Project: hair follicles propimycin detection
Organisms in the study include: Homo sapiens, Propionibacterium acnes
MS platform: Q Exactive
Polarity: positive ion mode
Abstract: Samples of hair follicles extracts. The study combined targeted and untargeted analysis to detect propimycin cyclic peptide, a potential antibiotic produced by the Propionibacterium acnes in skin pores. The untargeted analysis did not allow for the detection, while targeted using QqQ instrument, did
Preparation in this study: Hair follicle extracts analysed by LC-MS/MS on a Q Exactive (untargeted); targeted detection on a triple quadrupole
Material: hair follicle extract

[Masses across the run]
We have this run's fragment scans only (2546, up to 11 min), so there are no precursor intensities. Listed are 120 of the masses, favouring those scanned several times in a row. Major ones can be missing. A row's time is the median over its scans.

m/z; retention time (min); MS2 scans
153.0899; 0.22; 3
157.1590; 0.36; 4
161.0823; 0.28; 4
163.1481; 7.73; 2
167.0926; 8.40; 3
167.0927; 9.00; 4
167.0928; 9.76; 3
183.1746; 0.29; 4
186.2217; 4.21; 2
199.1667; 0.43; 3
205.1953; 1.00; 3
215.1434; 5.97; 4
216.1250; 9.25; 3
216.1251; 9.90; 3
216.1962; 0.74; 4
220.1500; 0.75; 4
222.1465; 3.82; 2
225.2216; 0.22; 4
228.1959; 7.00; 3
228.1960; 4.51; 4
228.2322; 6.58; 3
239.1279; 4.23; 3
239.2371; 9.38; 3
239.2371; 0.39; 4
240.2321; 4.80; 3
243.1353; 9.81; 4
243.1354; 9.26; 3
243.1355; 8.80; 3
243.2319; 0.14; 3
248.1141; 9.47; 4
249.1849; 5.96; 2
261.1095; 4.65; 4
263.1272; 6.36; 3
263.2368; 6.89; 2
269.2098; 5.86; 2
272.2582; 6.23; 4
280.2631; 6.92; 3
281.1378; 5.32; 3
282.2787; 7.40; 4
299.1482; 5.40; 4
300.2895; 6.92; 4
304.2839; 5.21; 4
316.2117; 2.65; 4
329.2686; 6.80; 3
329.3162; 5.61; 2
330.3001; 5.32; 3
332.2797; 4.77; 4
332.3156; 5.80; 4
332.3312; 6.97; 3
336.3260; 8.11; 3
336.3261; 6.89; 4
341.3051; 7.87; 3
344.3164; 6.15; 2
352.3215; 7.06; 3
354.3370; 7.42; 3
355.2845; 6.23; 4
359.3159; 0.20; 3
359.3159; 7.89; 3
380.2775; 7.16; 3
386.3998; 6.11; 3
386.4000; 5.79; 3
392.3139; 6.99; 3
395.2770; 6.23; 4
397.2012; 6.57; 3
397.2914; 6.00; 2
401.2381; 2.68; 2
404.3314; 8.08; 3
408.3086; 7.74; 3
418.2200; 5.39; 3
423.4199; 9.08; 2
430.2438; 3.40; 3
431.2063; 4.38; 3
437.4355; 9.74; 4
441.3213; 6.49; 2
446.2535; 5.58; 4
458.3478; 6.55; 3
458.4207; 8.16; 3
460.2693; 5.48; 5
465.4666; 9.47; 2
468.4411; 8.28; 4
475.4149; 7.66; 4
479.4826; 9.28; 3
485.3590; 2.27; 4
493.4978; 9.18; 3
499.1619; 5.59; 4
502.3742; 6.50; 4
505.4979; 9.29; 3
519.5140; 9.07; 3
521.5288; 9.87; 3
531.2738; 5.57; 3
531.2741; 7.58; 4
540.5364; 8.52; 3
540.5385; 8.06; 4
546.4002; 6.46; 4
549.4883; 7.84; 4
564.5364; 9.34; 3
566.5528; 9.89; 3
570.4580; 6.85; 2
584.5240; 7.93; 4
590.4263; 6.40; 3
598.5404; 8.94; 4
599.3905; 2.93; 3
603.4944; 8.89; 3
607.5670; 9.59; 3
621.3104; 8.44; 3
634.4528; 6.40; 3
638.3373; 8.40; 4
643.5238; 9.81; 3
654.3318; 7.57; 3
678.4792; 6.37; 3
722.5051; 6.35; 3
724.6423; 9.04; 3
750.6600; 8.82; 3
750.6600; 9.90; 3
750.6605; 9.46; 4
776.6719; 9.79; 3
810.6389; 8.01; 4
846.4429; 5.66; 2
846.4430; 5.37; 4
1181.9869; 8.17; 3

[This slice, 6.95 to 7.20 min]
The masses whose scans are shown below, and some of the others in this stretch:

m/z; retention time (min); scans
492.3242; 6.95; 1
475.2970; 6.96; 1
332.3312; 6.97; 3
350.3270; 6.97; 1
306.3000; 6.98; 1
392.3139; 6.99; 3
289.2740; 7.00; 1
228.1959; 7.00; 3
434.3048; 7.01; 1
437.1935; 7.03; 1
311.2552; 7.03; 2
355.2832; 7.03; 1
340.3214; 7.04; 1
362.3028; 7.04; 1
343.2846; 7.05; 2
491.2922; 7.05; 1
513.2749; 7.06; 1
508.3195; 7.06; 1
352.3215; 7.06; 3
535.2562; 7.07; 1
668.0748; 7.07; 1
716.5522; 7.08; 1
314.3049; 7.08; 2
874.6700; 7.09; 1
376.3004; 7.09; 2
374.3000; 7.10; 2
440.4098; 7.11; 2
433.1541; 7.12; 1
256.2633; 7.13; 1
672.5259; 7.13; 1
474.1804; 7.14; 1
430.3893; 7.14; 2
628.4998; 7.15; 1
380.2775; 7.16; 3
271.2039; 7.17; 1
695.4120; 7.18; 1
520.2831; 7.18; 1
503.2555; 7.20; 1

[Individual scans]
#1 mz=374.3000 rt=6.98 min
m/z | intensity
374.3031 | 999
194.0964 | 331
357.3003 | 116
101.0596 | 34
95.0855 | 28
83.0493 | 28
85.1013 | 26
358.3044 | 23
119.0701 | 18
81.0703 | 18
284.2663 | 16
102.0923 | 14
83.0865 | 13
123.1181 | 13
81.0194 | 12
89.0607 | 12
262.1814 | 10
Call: By mass alone: 119.0701 C5H11O3+, 95.0855 C7H11+, 85.1013 C6H13+, 83.0493 C5H7O+, 81.0703 C6H9+.

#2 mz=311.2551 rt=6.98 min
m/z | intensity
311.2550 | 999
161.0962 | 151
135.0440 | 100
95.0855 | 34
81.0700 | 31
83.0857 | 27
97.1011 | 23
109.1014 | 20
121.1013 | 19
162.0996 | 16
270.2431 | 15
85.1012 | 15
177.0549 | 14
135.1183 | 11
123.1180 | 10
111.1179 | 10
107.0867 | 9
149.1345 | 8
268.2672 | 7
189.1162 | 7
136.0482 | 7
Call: Ion formula C17H36NaO3+; adduct and structure open. Another ion of the same compound would help confirm this.

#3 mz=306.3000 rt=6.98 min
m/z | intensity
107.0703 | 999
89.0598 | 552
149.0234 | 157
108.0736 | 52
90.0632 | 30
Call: [M+NH4]+ of C17H36O3; a weak lead is 2-(2-tridecoxyethoxy)ethanol, CCCCCCCCCCCCCOCCOCCO or something close to it.
Peak assignments:
- 107.0703 C4H11O3+

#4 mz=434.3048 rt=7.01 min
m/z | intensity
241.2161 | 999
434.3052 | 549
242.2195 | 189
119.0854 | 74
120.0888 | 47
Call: By mass alone: 119.0854 C9H11+. Ranked ion formulas (unconfirmed): C29H40NO2+ 0.43.

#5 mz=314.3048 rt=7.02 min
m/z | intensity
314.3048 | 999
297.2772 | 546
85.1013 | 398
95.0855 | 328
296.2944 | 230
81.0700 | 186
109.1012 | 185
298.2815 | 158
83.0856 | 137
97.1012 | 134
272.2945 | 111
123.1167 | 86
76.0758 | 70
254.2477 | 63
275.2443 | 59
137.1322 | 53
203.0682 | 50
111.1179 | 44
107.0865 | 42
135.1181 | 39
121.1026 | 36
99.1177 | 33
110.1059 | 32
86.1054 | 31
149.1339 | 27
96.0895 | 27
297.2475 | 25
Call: Ion formula C19H40NO2+; adduct and structure open. Class: Organonitrogen compounds.
Peak assignments:
- 314.3048 C19H40NO2+ precursor
- 296.2944 C19H38NO+ (loss of H2O)
- 272.2945 C17H38NO+ (loss of C2H2O)
- 254.2477 C16H32NO+ (loss of C3H8O)
- 137.1322 C10H17+
- 109.1012 C8H13+
- 107.0865 C8H11+
- 99.1177 C7H15+
- 97.1012 C7H13+
- 95.0855 C7H11+
- 85.1013 C6H13+
- 83.0856 C6H11+
- 81.0700 C6H9+
- 76.0758 C3H10NO+

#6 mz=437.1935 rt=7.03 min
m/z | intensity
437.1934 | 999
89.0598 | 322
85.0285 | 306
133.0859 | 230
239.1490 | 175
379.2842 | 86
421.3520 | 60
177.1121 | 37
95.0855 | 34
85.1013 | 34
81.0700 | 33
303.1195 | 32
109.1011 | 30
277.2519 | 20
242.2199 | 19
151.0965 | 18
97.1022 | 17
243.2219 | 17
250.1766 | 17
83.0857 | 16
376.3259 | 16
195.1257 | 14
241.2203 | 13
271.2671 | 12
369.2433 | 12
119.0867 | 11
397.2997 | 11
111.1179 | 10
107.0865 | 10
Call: Ion formula probably C24H30NaO6+. Another ion of the same compound would help confirm this.
Peak assignments:
- 437.1934 C24H30NaO6+ precursor
- 303.1195 C15H20NaO5+
- 239.1490 C10H23O6+
- 151.0965 C6H15O4+
- 109.1011 C8H13+
- 97.1022 C7H13+
- 95.0855 C7H11+
- 85.1013 C6H13+
- 85.0285 C4H5O2+
- 83.0857 C6H11+
- 81.0700 C6H9+

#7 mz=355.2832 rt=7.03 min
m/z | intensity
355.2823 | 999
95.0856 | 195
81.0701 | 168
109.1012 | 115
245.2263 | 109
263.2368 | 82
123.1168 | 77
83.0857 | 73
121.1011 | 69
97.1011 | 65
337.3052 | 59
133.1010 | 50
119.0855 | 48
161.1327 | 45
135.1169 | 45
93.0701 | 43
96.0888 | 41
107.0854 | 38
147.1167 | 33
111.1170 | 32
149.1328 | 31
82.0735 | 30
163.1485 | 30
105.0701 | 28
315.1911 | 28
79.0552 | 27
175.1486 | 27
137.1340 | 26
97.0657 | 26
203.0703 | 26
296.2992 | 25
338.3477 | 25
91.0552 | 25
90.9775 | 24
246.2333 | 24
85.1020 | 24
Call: Likely formula C21H38O4 ([M+H]+, ion C21H39O4+).
Peak assignments:
- 355.2823 C21H39O4+ precursor
- 263.2368 C18H31O+ (loss of C3H8O3)
- 246.2333 C18H30+•
- 245.2263 C18H29+
- 175.1486 C13H19+
- 163.1485 C12H19+
- 161.1327 C12H17+
- 149.1328 C11H17+
- 147.1167 C11H15+
- 133.1010 C10H13+
- 119.0855 C9H11+
- 111.1170 C8H15+
- 109.1012 C8H13+
- 107.0854 C8H11+
- 105.0701 C8H9+
- 97.1011 C7H13+
- 97.0657 C6H9O+
- 95.0856 C7H11+
- 93.0701 C7H9+
- 91.0552 C7H7+
- 85.1020 C6H13+
- 83.0857 C6H11+
- 81.0701 C6H9+
- 79.0552 C6H7+

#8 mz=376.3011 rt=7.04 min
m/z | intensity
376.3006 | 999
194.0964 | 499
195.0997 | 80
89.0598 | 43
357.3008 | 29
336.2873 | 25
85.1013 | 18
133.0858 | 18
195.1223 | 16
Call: By mass alone: 89.0598 C4H9O2+. Ranked ion formulas (unconfirmed): C27H38N+ 0.22.

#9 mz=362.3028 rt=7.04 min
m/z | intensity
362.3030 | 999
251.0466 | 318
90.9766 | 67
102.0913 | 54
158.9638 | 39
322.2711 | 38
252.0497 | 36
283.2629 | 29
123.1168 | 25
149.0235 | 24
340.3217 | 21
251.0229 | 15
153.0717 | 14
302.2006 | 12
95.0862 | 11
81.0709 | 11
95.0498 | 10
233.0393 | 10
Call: Ion formula C21H41NNaO2+; adduct and structure open. Another ion of the same compound would help confirm this.

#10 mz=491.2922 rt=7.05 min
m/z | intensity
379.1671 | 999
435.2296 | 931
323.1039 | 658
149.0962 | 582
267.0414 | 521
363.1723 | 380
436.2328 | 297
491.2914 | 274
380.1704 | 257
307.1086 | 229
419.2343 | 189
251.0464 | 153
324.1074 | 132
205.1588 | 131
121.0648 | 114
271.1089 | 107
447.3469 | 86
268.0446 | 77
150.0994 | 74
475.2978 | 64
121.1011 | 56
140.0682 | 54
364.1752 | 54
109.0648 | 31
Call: Likely formula C28H43O5P ([M+H]+, ion C28H44O5P+).
Peak assignments:
- 491.2914 C28H44O5P+ precursor
- 435.2296 C24H36O5P+ (loss of C4H8)
- 419.2343 C24H36O4P+ (loss of C4H8O)
- 379.1671 C20H28O5P+
- 363.1723 C20H28O4P+
- 323.1039 C16H20O5P+
- 307.1086 C16H20O4P+
- 271.1089 C13H20O4P+
- 267.0414 C12H12O5P+
- 251.0464 C12H12O4P+
- 205.1588 C14H21O+
- 149.0962 C10H13O+
- 121.0648 C8H9O+

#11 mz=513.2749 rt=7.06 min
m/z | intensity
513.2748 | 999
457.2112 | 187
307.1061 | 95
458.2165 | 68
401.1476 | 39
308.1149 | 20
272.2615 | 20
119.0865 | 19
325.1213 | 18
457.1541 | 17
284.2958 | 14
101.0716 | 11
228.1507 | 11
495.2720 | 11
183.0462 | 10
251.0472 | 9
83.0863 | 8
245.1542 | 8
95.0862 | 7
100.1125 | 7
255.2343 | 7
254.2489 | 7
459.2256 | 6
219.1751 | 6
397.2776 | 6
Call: Appears at about the same time as scan 10, and the two masses fit one molecule, C28H43O5P, as [M+H]+ there and [M+Na]+ here. So this ion is probably C28H43NaO5P+.
Peak assignments:
- 513.2748 C28H43NaO5P+ precursor
- 457.2112 C24H35NaO5P+ (loss of C4H8)
- 401.1476 C20H27NaO5P+
- 325.1213 C16H22O5P+
- 308.1149 C14H22NaO4P+•
- 307.1061 C14H21NaO4P+
- 245.1542 C16H21O2+
- 119.0865 C9H11+
- 83.0863 C6H11+

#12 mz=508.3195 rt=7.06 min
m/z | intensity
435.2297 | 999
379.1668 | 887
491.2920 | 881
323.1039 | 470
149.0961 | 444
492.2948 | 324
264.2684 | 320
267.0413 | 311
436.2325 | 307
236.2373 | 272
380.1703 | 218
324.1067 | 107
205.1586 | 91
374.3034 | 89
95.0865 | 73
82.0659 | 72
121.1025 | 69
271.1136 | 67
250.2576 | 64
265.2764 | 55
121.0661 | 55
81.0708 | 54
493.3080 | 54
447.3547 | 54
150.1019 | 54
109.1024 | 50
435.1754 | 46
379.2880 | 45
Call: Appears at about the same time as scan 10, and together they fit one molecule, C28H43O5P, as [M+H]+ there and [M+NH4]+ here. That would make the ion C28H47NO5P+.
Peak assignments:
- 491.2920 C28H44O5P+ (loss of NH3)
- 435.2297 C24H36O5P+ (loss of C4H11N)
- 379.1668 C20H28O5P+
- 323.1039 C16H20O5P+
- 267.0413 C12H12O5P+
- 264.2684 C18H34N+
- 236.2373 C16H30N+
- 205.1586 C14H21O+
- 149.0961 C10H13O+
- 95.0865 C7H11+
- 81.0708 C6H9+

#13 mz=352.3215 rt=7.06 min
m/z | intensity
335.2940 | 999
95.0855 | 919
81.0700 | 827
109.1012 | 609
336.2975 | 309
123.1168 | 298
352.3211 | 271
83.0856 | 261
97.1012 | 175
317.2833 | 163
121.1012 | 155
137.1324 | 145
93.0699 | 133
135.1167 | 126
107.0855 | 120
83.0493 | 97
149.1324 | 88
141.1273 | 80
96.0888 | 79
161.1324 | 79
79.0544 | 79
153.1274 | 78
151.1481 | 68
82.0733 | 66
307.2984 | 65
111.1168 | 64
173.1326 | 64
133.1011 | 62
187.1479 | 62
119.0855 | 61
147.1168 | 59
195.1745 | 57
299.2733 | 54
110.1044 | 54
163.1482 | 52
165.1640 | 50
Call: Tentatively the lipid FA 22:3 (C22H38O2, [M+NH4]+).
Peak assignments:
- 352.3211 C22H42NO2+ precursor
- 335.2940 C22H39O2+ (loss of NH3)
- 317.2833 C22H37O+ (loss of H2O + NH3)
- 307.2984 C21H39O+ (loss of CH3NO)
- 299.2733 C22H35+ (loss of 2 H2O + NH3)
- 195.1745 C13H23O+
- 187.1479 C14H19+
- 173.1326 C13H17+
- 165.1640 C12H21+
- 163.1482 C12H19+
- 161.1324 C12H17+
- 153.1274 C10H17O+
- 151.1481 C11H19+
- 149.1324 C11H17+
- 147.1168 C11H15+
- 141.1273 C9H17O+
- 137.1324 C10H17+
- 133.1011 C10H13+
- 119.0855 C9H11+
- 111.1168 C8H15+
- 109.1012 C8H13+
- 107.0855 C8H11+
- 97.1012 C7H13+
- 95.0855 C7H11+
- 93.0699 C7H9+
- 83.0856 C6H11+
- 83.0493 C5H7O+
- 81.0700 C6H9+
- 79.0544 C6H7+

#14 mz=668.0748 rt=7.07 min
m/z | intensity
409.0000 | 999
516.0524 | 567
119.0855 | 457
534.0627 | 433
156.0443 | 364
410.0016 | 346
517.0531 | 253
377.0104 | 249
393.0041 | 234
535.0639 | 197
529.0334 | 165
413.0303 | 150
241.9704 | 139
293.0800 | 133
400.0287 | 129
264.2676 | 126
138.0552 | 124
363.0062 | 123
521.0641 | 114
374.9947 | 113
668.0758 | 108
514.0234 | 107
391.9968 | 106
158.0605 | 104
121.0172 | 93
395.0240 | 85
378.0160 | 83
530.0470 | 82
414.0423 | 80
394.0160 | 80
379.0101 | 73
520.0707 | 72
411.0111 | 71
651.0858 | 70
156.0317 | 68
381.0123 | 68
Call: By mass alone: 138.0552 C7H8NO2+, 119.0855 C9H11+.

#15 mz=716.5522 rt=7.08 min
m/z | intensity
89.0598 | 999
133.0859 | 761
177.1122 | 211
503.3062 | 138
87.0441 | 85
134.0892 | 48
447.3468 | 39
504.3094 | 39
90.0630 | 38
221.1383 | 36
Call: Likely formula C36H74O12 ([M+NH4]+, ion C36H78NO12+). Class: Organooxygen compounds.
Peak assignments:
- 503.3062 C22H47O12+
- 177.1122 C8H17O4+
- 133.0859 C6H13O3+
- 89.0598 C4H9O2+
- 87.0441 C4H7O2+
Ranked candidates for C36H74O12 [M+NH4]+:
- CCCCCCCCCCCCCCOCCOCCOCCOCCOCCOCCOCCOCCOCCOCCOCCO 46%
- other 54%

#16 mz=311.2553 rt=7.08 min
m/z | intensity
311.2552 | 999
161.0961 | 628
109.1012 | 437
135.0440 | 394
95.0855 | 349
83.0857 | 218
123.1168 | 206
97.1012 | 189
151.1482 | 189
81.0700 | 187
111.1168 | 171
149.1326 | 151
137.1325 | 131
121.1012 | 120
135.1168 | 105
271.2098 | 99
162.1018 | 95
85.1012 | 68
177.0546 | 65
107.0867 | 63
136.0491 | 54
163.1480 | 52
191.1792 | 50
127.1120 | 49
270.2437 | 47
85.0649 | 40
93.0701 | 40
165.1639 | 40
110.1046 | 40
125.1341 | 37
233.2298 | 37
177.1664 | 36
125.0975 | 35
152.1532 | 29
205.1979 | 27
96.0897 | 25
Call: Elutes with scan 3, and together they fit one molecule, C17H36O3, as [M+NH4]+ there and [M+Na]+ here. The ion is then C17H36NaO3+.
Peak assignments:
- 311.2552 C17H36NaO3+ precursor
- 191.1792 C14H23+
- 165.1639 C12H21+
- 163.1480 C12H19+
- 151.1482 C11H19+
- 149.1326 C11H17+
- 137.1325 C10H17+
- 127.1120 C8H15O+
- 111.1168 C8H15+
- 109.1012 C8H13+
- 97.1012 C7H13+
- 95.0855 C7H11+
- 93.0701 C7H9+
- 85.1012 C6H13+
- 85.0649 C5H9O+
- 83.0857 C6H11+
- 81.0700 C6H9+

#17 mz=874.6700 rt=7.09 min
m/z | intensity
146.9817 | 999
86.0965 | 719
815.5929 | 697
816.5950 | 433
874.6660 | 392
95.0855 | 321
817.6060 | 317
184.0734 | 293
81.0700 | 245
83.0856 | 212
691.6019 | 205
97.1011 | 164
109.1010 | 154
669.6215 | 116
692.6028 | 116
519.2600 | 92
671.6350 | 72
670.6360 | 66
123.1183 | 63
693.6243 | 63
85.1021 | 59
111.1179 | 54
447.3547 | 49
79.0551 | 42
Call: By mass alone: 109.1010 C8H13+, 97.1011 C7H13+, 95.0855 C7H11+, 86.0965 C5H12N+, 85.1021 C6H13+, 83.0856 C6H11+, 81.0700 C6H9+.

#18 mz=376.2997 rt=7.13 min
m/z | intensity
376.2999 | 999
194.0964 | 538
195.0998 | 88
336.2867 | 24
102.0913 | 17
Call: Ranked ion formulas (unconfirmed): C27H38N+ 0.44.

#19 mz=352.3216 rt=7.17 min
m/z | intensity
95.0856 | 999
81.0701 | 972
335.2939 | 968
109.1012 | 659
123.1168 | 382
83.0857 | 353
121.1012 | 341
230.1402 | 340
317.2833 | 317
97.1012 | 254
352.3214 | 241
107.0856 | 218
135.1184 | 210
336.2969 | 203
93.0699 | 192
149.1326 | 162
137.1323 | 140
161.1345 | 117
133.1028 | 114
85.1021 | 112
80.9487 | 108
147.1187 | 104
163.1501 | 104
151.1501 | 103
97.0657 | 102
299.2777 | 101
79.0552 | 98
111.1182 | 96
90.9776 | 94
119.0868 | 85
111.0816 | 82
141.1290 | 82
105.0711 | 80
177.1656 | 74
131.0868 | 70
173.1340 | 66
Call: Tentatively the lipid FA 22:3 (C22H38O2, [M+NH4]+).
Peak assignments:
- 352.3214 C22H42NO2+ precursor
- 335.2939 C22H39O2+ (loss of NH3)
- 317.2833 C22H37O+ (loss of H2O + NH3)
- 149.1326 C11H17+
- 137.1323 C10H17+
- 109.1012 C8H13+
- 107.0856 C8H11+
- 97.1012 C7H13+
- 97.0657 C6H9O+
- 95.0856 C7H11+
- 93.0699 C7H9+
- 85.1021 C6H13+
- 83.0857 C6H11+
- 81.0701 C6H9+
- 79.0552 C6H7+

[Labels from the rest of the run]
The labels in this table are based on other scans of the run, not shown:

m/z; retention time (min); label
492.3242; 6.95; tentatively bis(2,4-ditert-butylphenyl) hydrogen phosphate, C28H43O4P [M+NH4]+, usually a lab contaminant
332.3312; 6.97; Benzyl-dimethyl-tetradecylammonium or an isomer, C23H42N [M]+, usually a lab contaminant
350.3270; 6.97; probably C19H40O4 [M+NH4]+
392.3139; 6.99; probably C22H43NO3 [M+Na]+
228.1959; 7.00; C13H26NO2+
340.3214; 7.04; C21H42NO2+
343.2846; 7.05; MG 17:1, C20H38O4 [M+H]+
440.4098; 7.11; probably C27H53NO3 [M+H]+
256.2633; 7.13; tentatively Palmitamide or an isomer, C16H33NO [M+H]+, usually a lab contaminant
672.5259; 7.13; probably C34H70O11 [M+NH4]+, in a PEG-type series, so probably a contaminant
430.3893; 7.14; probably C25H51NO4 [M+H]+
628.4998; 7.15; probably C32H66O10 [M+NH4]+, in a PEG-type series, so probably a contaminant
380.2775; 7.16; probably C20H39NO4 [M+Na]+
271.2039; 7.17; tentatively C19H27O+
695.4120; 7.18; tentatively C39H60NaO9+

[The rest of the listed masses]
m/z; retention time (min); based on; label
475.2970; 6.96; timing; probably [M+H]+ of the molecule that gives 492.3242 (C28H43O4P), usually a lab contaminant
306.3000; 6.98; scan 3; tentatively 2-(2-tridecoxyethoxy)ethanol or an isomer, C17H36O3 [M+NH4]+, usually a lab contaminant
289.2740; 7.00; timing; probably [M+H]+ of the molecule that gives 306.3000 (tentatively 2-(2-tridecoxyethoxy)ethanol or an isomer), usually a lab contaminant
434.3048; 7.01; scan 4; unknown
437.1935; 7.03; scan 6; tentatively C24H30NaO6+
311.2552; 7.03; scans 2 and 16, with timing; probably [M+Na]+ of the molecule that gives 306.3000 (tentatively 2-(2-tridecoxyethoxy)ethanol or an isomer), usually a lab contaminant
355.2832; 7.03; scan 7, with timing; probably C21H38O4 [M+H]+, though it may just be [M+Na]+ of the molecule that gives 350.3270 (C19H40O4)
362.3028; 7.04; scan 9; probably C21H41NNaO2+
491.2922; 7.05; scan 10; probably C28H43O5P [M+H]+
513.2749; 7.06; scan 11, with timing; probably [M+Na]+ of the molecule that gives 491.2922 (C28H43O5P)
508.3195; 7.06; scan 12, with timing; probably [M+NH4]+ of the molecule that gives 491.2922 (C28H43O5P)
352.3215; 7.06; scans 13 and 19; tentatively FA 22:3, C22H38O2 [M+NH4]+
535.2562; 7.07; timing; probably [M+2Na-H]+ of the molecule that gives 491.2922 (C28H43O5P)
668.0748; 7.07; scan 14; unknown
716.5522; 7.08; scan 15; probably C36H74O12 [M+NH4]+, in a PEG-type series, so probably a contaminant
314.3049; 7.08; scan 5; C19H40NO2+
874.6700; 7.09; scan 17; unknown
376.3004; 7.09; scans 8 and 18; unknown
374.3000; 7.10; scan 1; unknown
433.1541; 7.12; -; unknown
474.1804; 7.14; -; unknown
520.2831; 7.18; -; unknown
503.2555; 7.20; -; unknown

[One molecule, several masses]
- At 6.95 min, 2 masses probably come from one molecule, tentatively bis(2,4-ditert-butylphenyl) hydrogen phosphate (C28H43O4P), usually a lab contaminant: 492.3242 [M+NH4]+ and 475.2970 [M+H]+.
- At 6.98 min, 3 masses probably come from one molecule, tentatively 2-(2-tridecoxyethoxy)ethanol or an isomer (C17H36O3), usually a lab contaminant: 306.3000 [M+NH4]+, 289.2740 [M+H]+ and 311.2552 [M+Na]+.
- At 7.05 min, 4 masses probably come from one molecule, C28H43O5P: 491.2922 [M+H]+, 513.2749 [M+Na]+, 508.3195 [M+NH4]+ and 535.2562 [M+2Na-H]+.